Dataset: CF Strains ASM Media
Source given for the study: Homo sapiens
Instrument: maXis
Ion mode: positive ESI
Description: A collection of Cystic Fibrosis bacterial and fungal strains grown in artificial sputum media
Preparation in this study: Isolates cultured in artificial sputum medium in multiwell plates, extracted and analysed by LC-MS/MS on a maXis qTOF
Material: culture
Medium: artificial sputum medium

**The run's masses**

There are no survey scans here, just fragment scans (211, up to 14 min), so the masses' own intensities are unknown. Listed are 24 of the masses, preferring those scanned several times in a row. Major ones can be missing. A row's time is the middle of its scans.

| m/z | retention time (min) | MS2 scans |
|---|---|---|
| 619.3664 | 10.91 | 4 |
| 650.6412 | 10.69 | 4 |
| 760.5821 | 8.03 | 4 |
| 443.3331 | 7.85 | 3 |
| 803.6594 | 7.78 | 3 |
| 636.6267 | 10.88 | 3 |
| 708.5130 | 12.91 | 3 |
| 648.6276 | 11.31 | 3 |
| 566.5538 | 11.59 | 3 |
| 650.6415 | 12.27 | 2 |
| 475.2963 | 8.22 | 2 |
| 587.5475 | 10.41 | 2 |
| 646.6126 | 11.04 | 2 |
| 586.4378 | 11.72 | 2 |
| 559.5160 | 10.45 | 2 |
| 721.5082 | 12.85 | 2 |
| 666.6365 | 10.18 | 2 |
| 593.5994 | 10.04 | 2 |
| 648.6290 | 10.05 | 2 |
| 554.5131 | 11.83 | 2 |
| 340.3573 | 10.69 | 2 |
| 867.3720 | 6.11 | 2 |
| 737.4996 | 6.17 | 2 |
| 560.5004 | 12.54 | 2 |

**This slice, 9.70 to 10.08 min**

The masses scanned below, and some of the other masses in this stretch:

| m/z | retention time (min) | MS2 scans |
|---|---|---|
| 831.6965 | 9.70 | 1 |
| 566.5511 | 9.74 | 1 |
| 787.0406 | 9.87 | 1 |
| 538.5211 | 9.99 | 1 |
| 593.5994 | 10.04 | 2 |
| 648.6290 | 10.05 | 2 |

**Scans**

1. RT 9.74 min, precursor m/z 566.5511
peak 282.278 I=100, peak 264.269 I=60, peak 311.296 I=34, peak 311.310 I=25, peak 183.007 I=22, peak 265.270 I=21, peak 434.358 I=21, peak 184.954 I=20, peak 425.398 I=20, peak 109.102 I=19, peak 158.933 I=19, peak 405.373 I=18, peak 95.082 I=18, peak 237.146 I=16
Level 3: Cer 18:1;O2/18:0 | C36H71NO3 | [M+H]+. Double-bond positions are not determined.
Peak assignments:
  109.102 = C8H13+
  264.269 = C18H34N+
  282.278 = C18H36NO+
  311.296 = C20H39O2+
  425.398 = C27H53O3+ (C9H19N lost)

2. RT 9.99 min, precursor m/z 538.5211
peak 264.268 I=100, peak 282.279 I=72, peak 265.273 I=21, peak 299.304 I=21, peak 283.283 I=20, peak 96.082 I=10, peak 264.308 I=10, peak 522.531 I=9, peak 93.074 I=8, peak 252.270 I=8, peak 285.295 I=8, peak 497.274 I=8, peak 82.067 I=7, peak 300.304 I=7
Lipid: Cer 18:1;O2/16:0 (C34H67NO3, [M+H]+). Double-bond positions are not determined.
Peak assignments:
  96.082 = C6H10N+
  252.270 = C17H34N+
  264.268 = C18H34N+
  282.279 = C18H36NO+

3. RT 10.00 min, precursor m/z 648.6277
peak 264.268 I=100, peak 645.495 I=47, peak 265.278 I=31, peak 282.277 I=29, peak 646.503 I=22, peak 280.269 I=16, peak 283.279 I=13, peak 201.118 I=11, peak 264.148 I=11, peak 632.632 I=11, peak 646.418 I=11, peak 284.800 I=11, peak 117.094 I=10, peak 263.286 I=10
The fragments point to ceramide: Cer 18:1;O2/24:1, C42H81NO3, [M+H]+.
Peak assignments:
  264.268 = C18H34N+
  282.277 = C18H36NO+

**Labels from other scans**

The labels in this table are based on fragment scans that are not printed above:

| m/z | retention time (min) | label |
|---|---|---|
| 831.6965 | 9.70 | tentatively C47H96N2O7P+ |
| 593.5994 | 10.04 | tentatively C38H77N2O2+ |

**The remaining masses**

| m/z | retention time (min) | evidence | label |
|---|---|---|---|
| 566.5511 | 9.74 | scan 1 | Cer 18:1;O2/18:0, C36H71NO3 [M+H]+ |
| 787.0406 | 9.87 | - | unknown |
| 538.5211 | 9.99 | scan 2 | Cer 18:1;O2/16:0, C34H67NO3 [M+H]+ |
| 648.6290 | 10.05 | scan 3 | Cer 18:1;O2/24:1, C42H81NO3 [M+H]+ |